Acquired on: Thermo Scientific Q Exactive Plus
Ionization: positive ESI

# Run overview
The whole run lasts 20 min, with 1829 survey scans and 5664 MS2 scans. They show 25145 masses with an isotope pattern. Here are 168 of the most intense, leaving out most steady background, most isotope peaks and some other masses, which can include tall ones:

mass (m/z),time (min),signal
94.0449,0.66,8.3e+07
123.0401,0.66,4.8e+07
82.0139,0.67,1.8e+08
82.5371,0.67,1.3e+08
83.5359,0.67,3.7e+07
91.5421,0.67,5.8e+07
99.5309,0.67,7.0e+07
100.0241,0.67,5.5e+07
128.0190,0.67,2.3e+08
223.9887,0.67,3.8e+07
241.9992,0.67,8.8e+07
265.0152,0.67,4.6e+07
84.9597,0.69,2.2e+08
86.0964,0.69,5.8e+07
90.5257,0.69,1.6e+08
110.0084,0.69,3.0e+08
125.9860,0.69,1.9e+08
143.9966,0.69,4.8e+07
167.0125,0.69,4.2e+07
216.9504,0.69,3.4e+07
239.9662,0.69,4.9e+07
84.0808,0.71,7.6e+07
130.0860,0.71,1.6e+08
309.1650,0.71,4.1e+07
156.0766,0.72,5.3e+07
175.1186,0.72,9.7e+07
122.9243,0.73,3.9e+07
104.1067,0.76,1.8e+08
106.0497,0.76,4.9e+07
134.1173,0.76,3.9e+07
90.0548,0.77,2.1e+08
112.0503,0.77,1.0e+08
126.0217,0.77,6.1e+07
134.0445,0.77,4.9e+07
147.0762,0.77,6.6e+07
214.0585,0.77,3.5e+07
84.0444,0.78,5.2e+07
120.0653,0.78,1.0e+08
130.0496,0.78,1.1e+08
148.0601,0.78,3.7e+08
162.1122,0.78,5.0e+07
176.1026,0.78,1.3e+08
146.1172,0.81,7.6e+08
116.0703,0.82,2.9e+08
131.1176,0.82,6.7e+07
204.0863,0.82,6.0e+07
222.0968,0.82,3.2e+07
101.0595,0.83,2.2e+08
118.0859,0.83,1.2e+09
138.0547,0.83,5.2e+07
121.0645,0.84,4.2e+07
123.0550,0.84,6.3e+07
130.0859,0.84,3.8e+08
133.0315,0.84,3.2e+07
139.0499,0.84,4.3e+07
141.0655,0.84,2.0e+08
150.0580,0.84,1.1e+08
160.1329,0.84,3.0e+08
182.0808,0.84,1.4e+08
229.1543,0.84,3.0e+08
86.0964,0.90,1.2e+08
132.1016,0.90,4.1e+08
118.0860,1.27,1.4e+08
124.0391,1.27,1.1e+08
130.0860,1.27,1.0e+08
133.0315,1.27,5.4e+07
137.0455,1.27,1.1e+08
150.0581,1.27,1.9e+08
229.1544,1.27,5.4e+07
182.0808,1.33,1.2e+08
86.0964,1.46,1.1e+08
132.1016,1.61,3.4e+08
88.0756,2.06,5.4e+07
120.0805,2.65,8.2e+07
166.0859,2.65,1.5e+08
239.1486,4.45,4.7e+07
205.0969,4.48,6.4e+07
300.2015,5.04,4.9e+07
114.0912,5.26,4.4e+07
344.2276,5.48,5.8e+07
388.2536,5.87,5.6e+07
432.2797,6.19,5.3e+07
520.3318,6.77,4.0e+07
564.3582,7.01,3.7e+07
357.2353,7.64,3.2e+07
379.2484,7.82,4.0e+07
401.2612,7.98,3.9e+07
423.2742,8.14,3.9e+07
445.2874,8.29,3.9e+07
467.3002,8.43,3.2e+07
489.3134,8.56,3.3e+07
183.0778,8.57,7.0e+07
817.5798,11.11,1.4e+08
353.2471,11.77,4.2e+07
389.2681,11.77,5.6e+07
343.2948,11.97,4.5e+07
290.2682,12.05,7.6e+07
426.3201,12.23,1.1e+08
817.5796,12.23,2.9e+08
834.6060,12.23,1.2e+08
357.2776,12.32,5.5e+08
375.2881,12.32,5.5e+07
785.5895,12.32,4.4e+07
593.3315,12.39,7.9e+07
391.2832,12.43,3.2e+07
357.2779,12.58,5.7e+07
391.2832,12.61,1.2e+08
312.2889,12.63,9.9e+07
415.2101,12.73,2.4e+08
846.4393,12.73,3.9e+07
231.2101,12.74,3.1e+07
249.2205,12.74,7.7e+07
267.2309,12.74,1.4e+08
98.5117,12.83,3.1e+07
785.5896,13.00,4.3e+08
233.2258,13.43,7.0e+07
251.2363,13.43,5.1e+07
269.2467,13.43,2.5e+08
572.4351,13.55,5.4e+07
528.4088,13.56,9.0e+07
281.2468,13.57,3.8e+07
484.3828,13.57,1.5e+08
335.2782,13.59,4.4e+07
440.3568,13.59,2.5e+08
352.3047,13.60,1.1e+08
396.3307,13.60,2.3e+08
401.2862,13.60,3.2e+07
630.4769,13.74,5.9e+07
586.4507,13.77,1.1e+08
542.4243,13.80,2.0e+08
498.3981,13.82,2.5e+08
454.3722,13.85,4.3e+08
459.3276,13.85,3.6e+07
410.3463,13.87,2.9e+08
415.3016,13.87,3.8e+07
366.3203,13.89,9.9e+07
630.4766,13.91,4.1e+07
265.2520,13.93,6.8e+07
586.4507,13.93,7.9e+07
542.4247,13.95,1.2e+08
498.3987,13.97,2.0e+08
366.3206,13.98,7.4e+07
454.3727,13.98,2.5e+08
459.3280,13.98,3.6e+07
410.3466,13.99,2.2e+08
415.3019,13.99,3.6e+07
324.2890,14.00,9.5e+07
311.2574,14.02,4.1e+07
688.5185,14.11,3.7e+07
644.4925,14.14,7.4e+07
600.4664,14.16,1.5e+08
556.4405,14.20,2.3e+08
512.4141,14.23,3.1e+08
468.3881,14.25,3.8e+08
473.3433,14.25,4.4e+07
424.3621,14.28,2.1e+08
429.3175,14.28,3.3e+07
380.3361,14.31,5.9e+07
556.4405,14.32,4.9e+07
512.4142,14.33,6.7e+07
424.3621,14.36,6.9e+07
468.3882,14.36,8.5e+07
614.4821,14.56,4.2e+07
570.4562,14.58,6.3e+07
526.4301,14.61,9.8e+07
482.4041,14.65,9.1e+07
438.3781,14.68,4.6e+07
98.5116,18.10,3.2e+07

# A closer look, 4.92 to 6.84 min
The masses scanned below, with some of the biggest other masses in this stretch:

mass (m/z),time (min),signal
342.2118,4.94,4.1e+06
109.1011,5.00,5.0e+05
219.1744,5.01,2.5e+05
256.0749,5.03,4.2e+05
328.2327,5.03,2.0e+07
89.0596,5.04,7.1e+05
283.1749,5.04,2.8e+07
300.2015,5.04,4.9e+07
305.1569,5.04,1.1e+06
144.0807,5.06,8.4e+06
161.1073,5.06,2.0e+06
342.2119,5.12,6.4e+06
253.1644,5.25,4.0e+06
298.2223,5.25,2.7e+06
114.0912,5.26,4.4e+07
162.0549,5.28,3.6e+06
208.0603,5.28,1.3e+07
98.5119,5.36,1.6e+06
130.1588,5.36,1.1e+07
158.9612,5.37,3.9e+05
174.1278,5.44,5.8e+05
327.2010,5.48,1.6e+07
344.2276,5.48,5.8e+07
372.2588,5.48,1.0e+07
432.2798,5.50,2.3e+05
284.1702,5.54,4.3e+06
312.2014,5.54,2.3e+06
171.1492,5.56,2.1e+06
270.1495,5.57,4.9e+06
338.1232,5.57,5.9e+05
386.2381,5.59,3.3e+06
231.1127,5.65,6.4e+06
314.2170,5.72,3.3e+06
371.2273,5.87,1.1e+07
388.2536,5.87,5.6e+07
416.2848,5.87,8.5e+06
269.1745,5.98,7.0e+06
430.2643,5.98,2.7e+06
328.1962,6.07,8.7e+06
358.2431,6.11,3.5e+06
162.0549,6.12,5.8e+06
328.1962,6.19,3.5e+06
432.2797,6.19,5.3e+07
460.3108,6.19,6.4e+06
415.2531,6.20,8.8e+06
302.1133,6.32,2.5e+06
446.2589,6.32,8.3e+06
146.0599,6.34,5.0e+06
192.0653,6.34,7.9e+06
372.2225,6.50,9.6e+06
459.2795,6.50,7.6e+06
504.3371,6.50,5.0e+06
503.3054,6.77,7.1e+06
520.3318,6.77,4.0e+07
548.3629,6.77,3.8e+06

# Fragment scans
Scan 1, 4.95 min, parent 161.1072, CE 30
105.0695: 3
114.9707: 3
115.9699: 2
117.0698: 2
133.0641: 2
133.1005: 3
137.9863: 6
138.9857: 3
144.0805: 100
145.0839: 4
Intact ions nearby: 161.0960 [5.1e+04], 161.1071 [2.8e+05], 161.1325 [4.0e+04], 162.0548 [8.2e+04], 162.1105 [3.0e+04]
Tentatively Tryptamine, NCCc1c[nH]c2ccccc12 (C10H12N2, [M+H]+). (p = 0.66). Class: Indoles and derivatives.
Peak assignments:
144.0805: C10H10N+ (loss of NH3)
Chance of each structure for C10H12N2 [M+H]+:
Tryptamine, NCCc1c[nH]c2ccccc12: 0.66
other: 0.34

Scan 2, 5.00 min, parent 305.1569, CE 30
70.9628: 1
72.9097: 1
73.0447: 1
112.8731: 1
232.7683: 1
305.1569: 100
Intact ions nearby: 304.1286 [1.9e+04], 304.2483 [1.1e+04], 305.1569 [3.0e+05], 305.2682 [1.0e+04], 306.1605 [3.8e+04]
Composition C12H26NaO7+; not identified further. Another ion of the same compound would help confirm this.

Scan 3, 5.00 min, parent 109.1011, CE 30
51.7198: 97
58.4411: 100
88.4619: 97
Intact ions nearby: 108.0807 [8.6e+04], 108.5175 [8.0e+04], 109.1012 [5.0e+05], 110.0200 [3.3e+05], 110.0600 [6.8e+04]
Best ion formula, uncertain: C8H13+. Possibly formed in the source. Much of the strong signal is not assigned to this ion.

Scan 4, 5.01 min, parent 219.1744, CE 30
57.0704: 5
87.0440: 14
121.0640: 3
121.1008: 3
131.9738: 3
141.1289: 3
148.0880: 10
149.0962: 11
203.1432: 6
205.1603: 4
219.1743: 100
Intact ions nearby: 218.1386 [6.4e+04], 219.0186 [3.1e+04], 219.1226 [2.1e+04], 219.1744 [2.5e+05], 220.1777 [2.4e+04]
Composition C15H23O+; not identified further. (p = 1.00).
Peak assignments:
219.1743: C15H23O+ (precursor)
203.1432: C14H19O+ (loss of CH4)
149.0962: C10H13O+ (loss of C5H10)
148.0880: C10H12O+•
121.1008: C9H13+ (loss of C6H10O)
121.0640: C8H9O+ (loss of C7H14)
57.0704: C4H9+

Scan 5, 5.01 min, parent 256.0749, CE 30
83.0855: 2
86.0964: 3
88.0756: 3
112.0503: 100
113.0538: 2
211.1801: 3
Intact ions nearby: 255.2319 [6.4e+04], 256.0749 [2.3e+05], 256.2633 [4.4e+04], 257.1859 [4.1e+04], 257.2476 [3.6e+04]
Tentative formulas, best first: C10H14N3O3S+, score 0.89. By mass alone: 112.0503 C4H6N3O+.

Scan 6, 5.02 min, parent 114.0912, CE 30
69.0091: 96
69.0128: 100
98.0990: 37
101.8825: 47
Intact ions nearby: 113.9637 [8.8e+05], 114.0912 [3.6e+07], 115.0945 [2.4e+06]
Composition C6H12NO+; not identified further. Much of the strong signal is not assigned to this ion.

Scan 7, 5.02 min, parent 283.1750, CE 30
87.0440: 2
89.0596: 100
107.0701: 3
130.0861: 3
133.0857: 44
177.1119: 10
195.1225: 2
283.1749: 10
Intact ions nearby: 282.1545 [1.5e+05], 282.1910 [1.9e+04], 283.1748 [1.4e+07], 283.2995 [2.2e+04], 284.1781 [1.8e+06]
Appears at about the same time as scan 2, and the two masses fit one molecule, C12H26O7, as [M+Na]+ there and [M+H]+ here. [M+H]+ of Hexaethylene glycol (C12H26O7); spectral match. C(COCCOCCOCCO)OCCOCCO. Compound class: Organic oxygen compounds / Organooxygen compounds.
Peak assignments:
283.1749: C12H27O7+ (precursor)
195.1225: C8H19O5+ (loss of C4H8O2)
177.1119: C8H17O4+
89.0596: C4H9O2+
87.0440: C4H7O2+

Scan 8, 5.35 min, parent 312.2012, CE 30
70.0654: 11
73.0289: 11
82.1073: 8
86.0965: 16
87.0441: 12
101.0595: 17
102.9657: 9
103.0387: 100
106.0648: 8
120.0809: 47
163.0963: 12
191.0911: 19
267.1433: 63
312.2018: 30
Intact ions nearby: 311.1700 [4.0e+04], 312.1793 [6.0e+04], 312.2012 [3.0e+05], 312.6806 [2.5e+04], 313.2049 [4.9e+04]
Composition C13H30NO7+; not identified further. A better scan would help confirm this. (p = 0.98).
Peak assignments:
312.2018: C13H30NO7+ (precursor)
267.1433: C11H23O7+ (loss of C2H7N)
163.0963: C7H15O4+
103.0387: C4H7O3+
101.0595: C5H9O2+
87.0441: C4H7O2+
73.0289: C3H5O2+

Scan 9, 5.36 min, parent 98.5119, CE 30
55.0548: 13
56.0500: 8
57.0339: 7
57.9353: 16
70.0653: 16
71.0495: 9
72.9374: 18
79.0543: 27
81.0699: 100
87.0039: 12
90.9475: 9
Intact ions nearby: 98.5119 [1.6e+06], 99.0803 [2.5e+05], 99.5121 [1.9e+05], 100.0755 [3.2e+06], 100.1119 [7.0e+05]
Unassigned.

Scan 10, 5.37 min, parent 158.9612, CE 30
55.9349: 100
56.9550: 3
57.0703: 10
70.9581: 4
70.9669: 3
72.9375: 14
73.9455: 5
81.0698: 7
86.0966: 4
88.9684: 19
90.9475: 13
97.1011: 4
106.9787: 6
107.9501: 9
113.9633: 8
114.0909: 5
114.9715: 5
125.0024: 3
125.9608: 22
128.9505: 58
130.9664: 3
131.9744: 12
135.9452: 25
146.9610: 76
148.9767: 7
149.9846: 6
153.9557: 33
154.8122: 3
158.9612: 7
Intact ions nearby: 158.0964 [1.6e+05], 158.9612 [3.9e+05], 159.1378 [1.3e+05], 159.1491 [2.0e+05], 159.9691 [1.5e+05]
Likely inorganic or metal-containing ion. (p = 0.80) The spectrum may be mixed.

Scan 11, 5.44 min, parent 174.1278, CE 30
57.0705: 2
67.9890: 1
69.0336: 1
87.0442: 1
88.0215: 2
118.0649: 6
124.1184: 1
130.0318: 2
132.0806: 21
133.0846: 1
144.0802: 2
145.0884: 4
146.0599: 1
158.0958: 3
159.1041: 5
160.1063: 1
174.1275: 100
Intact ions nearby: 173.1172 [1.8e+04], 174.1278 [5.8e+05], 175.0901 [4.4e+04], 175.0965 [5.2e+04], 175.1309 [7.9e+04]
Tentatively 2,2,4-Trimethyl-1,2-dihydroquinoline, CC1=CC(C)(C)Nc2ccccc21 (C12H15N, [M+H]+). (p = 0.64).
Peak assignments:
174.1275: C12H16N+ (precursor)
159.1041: C11H13N+•
158.0958: C11H12N+ (loss of CH4)
145.0884: C10H11N+•
144.0802: C10H10N+ (loss of C2H6)
132.0806: C9H10N+ (loss of C3H6)
118.0649: C8H8N+ (loss of C4H8)
57.0705: C4H9+
Chance of each structure for C12H15N [M+H]+:
2,2,4-Trimethyl-1,2-dihydroquinoline, CC1=CC(C)(C)Nc2ccccc21: 0.64
other: 0.36

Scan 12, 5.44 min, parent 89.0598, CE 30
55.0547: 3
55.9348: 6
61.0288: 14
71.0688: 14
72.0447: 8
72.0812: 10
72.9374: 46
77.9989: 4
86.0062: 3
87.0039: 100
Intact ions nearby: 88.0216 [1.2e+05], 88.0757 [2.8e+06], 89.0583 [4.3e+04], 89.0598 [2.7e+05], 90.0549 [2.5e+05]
Composition C4H9O2+; not identified further. A better scan would help confirm this. Much of the strong signal is not assigned to this ion. The spectrum may be mixed.

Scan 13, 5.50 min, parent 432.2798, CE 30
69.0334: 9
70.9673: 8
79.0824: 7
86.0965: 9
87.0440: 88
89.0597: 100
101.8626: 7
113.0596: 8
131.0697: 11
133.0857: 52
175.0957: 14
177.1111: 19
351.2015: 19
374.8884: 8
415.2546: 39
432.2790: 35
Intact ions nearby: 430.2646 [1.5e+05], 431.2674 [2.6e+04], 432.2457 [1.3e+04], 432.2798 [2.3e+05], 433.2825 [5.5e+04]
Likely Nonaethylene glycol, OCCOCCOCCOCCOCCOCCOCCOCCOCCO (C18H38O10, [M+NH4]+). (p = 0.84). Class: Organooxygen compounds.
Peak assignments:
432.2790: C18H42NO10+ (precursor)
415.2546: C18H39O10+ (loss of NH3)
351.2015: C16H31O8+
177.1111: C8H17O4+
175.0957: C8H15O4+
131.0697: C6H11O3+
113.0596: C6H9O2+
89.0597: C4H9O2+
87.0440: C4H7O2+
69.0334: C4H5O+
Chance of each structure for C18H38O10 [M+NH4]+:
Nonaethylene glycol, OCCOCCOCCOCCOCCOCCOCCOCCOCCO: 0.84
other: 0.16

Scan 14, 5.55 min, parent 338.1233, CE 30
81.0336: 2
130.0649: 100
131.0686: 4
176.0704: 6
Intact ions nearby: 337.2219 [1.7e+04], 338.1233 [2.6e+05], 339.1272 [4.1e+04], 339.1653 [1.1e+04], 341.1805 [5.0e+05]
[M+H]+ of C16H19NO7; a weak lead is 1-DL-(Indole-3-acetyl)-myo-inositol, O=C(Cc1c[nH]c2ccccc12)OC1C(O)C(O)C(O)C(O)C1O or something close to it. (p = 0.51). Class: Indoles and derivatives.
Peak assignments:
176.0704: C10H10NO2+
130.0649: C9H8N+
Chance of each structure for C16H19NO7 [M+H]+:
1-DL-(Indole-3-acetyl)-myo-inositol, O=C(Cc1c[nH]c2ccccc12)OC1C(O)C(O)C(O)C(O)C1O: 0.16
Iaa-glucose, O=C(Cc1c[nH]c2ccccc12)OC1OC(CO)C(O)C(O)C1O: 0.15
other: 0.69

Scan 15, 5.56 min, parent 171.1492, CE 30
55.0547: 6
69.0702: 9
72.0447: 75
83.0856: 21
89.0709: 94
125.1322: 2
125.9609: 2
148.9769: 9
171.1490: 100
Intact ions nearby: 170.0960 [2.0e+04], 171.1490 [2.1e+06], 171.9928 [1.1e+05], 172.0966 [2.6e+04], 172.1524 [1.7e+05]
Ion C9H19N2O+, likely [M+H]+ of C9H18N2O; structure open. (p = 0.90).
Peak assignments:
171.1490: C9H19N2O+ (precursor)
89.0709: C3H9N2O+ (loss of C6H10)
83.0856: C6H11+ (loss of C3H8N2O)
72.0447: C3H6NO+ (loss of C6H13N)
69.0702: C5H9+
55.0547: C4H7+
Chance of each structure for C9H18N2O [M+H]+:
3-Cyclohexyl-1,1-dimethylurea, CN(C)C(=O)NC1CCCCC1: 0.28
other: 0.72

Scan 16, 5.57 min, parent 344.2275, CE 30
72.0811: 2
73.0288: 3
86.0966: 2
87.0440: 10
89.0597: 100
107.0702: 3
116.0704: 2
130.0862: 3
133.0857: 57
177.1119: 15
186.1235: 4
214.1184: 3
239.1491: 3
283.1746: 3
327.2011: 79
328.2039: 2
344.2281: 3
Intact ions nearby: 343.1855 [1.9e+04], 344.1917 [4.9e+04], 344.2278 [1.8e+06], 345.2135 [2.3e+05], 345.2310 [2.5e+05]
heptaethylene glycol, OCCOCCOCCOCCOCCOCCOCCO; C14H30O8, [M+NH4]+. No standard was run. (p = 0.95).
Peak assignments:
344.2281: C14H34NO8+ (precursor)
327.2011: C14H31O8+ (loss of NH3)
177.1119: C8H17O4+
89.0597: C4H9O2+
87.0440: C4H7O2+
Chance of each structure for C14H30O8 [M+NH4]+:
heptaethylene glycol, OCCOCCOCCOCCOCCOCCOCCO: 0.95
other: 0.05

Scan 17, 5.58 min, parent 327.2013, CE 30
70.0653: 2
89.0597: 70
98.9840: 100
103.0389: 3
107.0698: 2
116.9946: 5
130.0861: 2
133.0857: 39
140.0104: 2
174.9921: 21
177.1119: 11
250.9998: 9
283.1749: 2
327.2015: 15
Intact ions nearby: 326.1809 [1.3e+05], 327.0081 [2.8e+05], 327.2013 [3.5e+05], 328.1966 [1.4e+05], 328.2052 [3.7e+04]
Appears at about the same time as scan 16, and the two masses fit one molecule, C14H30O8, as [M+NH4]+ there and [M+H]+ here. The ion is then C14H31O8+.

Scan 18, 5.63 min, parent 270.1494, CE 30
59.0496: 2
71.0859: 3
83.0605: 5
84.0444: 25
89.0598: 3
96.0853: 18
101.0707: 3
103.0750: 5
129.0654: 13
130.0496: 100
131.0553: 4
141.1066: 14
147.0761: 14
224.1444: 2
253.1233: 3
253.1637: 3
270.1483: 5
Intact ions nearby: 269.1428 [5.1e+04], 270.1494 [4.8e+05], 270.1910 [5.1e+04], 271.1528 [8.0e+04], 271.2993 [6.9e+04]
Losses from the precursor: C5H7NO3 to 141.1066. By mass alone: 84.0444 C4H6NO+, 83.0605 C4H7N2+. Possible markers: 84.0444 (glutamate or glutamine fragment).

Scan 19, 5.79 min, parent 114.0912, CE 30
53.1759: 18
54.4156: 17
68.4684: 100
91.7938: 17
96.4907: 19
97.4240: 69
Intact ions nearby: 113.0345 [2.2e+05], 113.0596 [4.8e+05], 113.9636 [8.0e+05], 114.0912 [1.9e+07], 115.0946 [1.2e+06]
Best ion formula, uncertain: C6H12NO+. A better scan would help confirm this. Much of the strong signal is not assigned to this ion.

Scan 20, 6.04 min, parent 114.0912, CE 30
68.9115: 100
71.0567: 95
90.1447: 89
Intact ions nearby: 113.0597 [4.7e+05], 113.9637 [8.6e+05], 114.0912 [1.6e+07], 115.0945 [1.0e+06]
Best ion formula, uncertain: C6H12NO+. A better scan would help confirm this. Much of the strong signal is not assigned to this ion.

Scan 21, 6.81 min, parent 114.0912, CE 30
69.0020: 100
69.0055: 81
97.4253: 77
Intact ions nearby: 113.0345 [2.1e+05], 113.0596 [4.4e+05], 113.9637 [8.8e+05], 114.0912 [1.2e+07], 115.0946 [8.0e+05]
Composition C6H12NO+; not identified further. A better scan would help confirm this. Much of the strong signal is not assigned to this ion.

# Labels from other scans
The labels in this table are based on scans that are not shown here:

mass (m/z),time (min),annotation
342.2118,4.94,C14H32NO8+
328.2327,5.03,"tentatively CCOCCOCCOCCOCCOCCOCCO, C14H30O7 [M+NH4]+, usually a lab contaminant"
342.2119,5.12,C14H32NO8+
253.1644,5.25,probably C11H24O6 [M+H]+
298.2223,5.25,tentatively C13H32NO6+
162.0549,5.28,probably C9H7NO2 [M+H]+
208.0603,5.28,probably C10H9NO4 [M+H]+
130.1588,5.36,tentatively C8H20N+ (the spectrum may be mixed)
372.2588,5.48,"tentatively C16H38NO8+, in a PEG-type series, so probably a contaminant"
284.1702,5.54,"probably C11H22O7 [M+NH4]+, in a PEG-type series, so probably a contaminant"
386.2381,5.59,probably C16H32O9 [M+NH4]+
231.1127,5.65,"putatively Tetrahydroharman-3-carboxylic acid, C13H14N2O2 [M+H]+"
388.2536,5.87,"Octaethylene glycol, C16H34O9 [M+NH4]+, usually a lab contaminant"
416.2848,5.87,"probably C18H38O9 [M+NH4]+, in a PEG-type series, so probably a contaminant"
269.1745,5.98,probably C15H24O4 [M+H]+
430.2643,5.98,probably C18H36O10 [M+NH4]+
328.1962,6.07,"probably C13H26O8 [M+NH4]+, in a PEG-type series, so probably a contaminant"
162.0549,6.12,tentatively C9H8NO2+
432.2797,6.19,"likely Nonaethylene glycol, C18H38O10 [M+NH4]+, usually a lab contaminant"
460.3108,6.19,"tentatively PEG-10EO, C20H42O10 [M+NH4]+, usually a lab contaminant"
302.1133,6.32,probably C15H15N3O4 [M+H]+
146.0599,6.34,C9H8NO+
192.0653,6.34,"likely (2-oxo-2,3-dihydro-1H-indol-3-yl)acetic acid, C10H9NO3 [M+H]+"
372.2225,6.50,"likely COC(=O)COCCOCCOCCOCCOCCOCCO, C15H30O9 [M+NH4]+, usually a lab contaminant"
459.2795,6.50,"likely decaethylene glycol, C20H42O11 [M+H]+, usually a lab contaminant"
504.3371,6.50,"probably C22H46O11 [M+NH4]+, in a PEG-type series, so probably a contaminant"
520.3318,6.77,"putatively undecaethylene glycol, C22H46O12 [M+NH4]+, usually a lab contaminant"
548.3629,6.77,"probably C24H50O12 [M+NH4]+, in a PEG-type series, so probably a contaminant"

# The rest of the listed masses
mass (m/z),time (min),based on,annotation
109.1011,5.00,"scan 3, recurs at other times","tentatively C8H13+ (the spectrum may be mixed) (perhaps background, or a peak's tail)"
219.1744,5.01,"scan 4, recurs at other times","C15H23O+ (perhaps background, or a peak's tail)"
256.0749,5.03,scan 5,unknown
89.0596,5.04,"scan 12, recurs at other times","probably C4H9O2+ (the spectrum may be mixed) (perhaps background, or a peak's tail)"
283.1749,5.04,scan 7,"putatively Hexaethylene glycol, C12H26O7 [M+H]+, usually a lab contaminant"
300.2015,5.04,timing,"probably [M+NH4]+ of the molecule that gives 283.1749 (putatively Hexaethylene glycol), usually a lab contaminant"
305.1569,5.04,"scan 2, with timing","probably [M+Na]+ of the molecule that gives 283.1749 (putatively Hexaethylene glycol), usually a lab contaminant"
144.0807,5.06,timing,probably [M+H-NH3]+ of the molecule that gives 161.1073 (tentatively Tryptamine)
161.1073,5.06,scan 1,"tentatively Tryptamine, C10H12N2 [M+H]+"
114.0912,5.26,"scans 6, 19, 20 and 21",probably C6H12NO+ (the spectrum may be mixed)
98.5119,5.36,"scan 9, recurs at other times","unknown (perhaps background, or a peak's tail)"
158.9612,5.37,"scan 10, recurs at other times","probably an inorganic or metal-containing ion (perhaps background, or a peak's tail)"
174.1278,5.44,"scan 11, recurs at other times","tentatively 2,2,4-Trimethyl-1,2-dihydroquinoline, C12H15N [M+H]+, usually a lab contaminant (perhaps background, or a peak's tail)"
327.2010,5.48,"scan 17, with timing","probably [M+H]+ of the molecule that gives 344.2276 (heptaethylene glycol), usually a lab contaminant"
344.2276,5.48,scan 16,"heptaethylene glycol, C14H30O8 [M+NH4]+, usually a lab contaminant"
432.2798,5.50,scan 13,"likely Nonaethylene glycol, C18H38O10 [M+NH4]+, usually a lab contaminant"
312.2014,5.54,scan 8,probably C13H30NO7+
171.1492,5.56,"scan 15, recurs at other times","probably C9H18N2O [M+H]+ (perhaps background, or a peak's tail)"
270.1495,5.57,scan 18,unknown
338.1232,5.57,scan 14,"tentatively 1-DL-(Indole-3-acetyl)-myo-inositol or an isomer, C16H19NO7 [M+H]+"
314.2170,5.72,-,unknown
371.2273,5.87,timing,"probably [M+H]+ of the molecule that gives 388.2536 (Octaethylene glycol), usually a lab contaminant"
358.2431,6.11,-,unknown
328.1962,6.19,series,"probably an ethoxylated polymer, one of a series with steps of C2H4O"
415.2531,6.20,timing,"probably [M+H]+ of the molecule that gives 432.2797 (likely Nonaethylene glycol), usually a lab contaminant"
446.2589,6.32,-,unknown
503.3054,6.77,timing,"probably [M+H]+ of the molecule that gives 520.3318 (putatively undecaethylene glycol), usually a lab contaminant"

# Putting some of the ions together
- At 5.04 min, 3 masses probably come from one molecule, putatively Hexaethylene glycol (C12H26O7), usually a lab contaminant: 283.1749 [M+H]+, 305.1569 [M+Na]+ and 300.2015 [M+NH4]+.
- At 5.06 min, 2 masses probably come from one molecule, tentatively Tryptamine (C10H12N2): 161.1073 [M+H]+ and 144.0807 [M+H-NH3]+.
- At 5.48 min, 2 masses probably come from one molecule, heptaethylene glycol (C14H30O8), usually a lab contaminant: 344.2276 [M+NH4]+ and 327.2010 [M+H]+.
- At 5.87 min, 2 masses probably come from one molecule, Octaethylene glycol (C16H34O9), usually a lab contaminant: 388.2536 [M+NH4]+ and 371.2273 [M+H]+.
- At 6.19 min, 2 masses probably come from one molecule, likely Nonaethylene glycol (C18H38O10), usually a lab contaminant: 432.2797 [M+NH4]+ and 415.2531 [M+H]+.
- At 6.77 min, 2 masses probably come from one molecule, putatively undecaethylene glycol (C22H46O12), usually a lab contaminant: 520.3318 [M+NH4]+ and 503.3054 [M+H]+.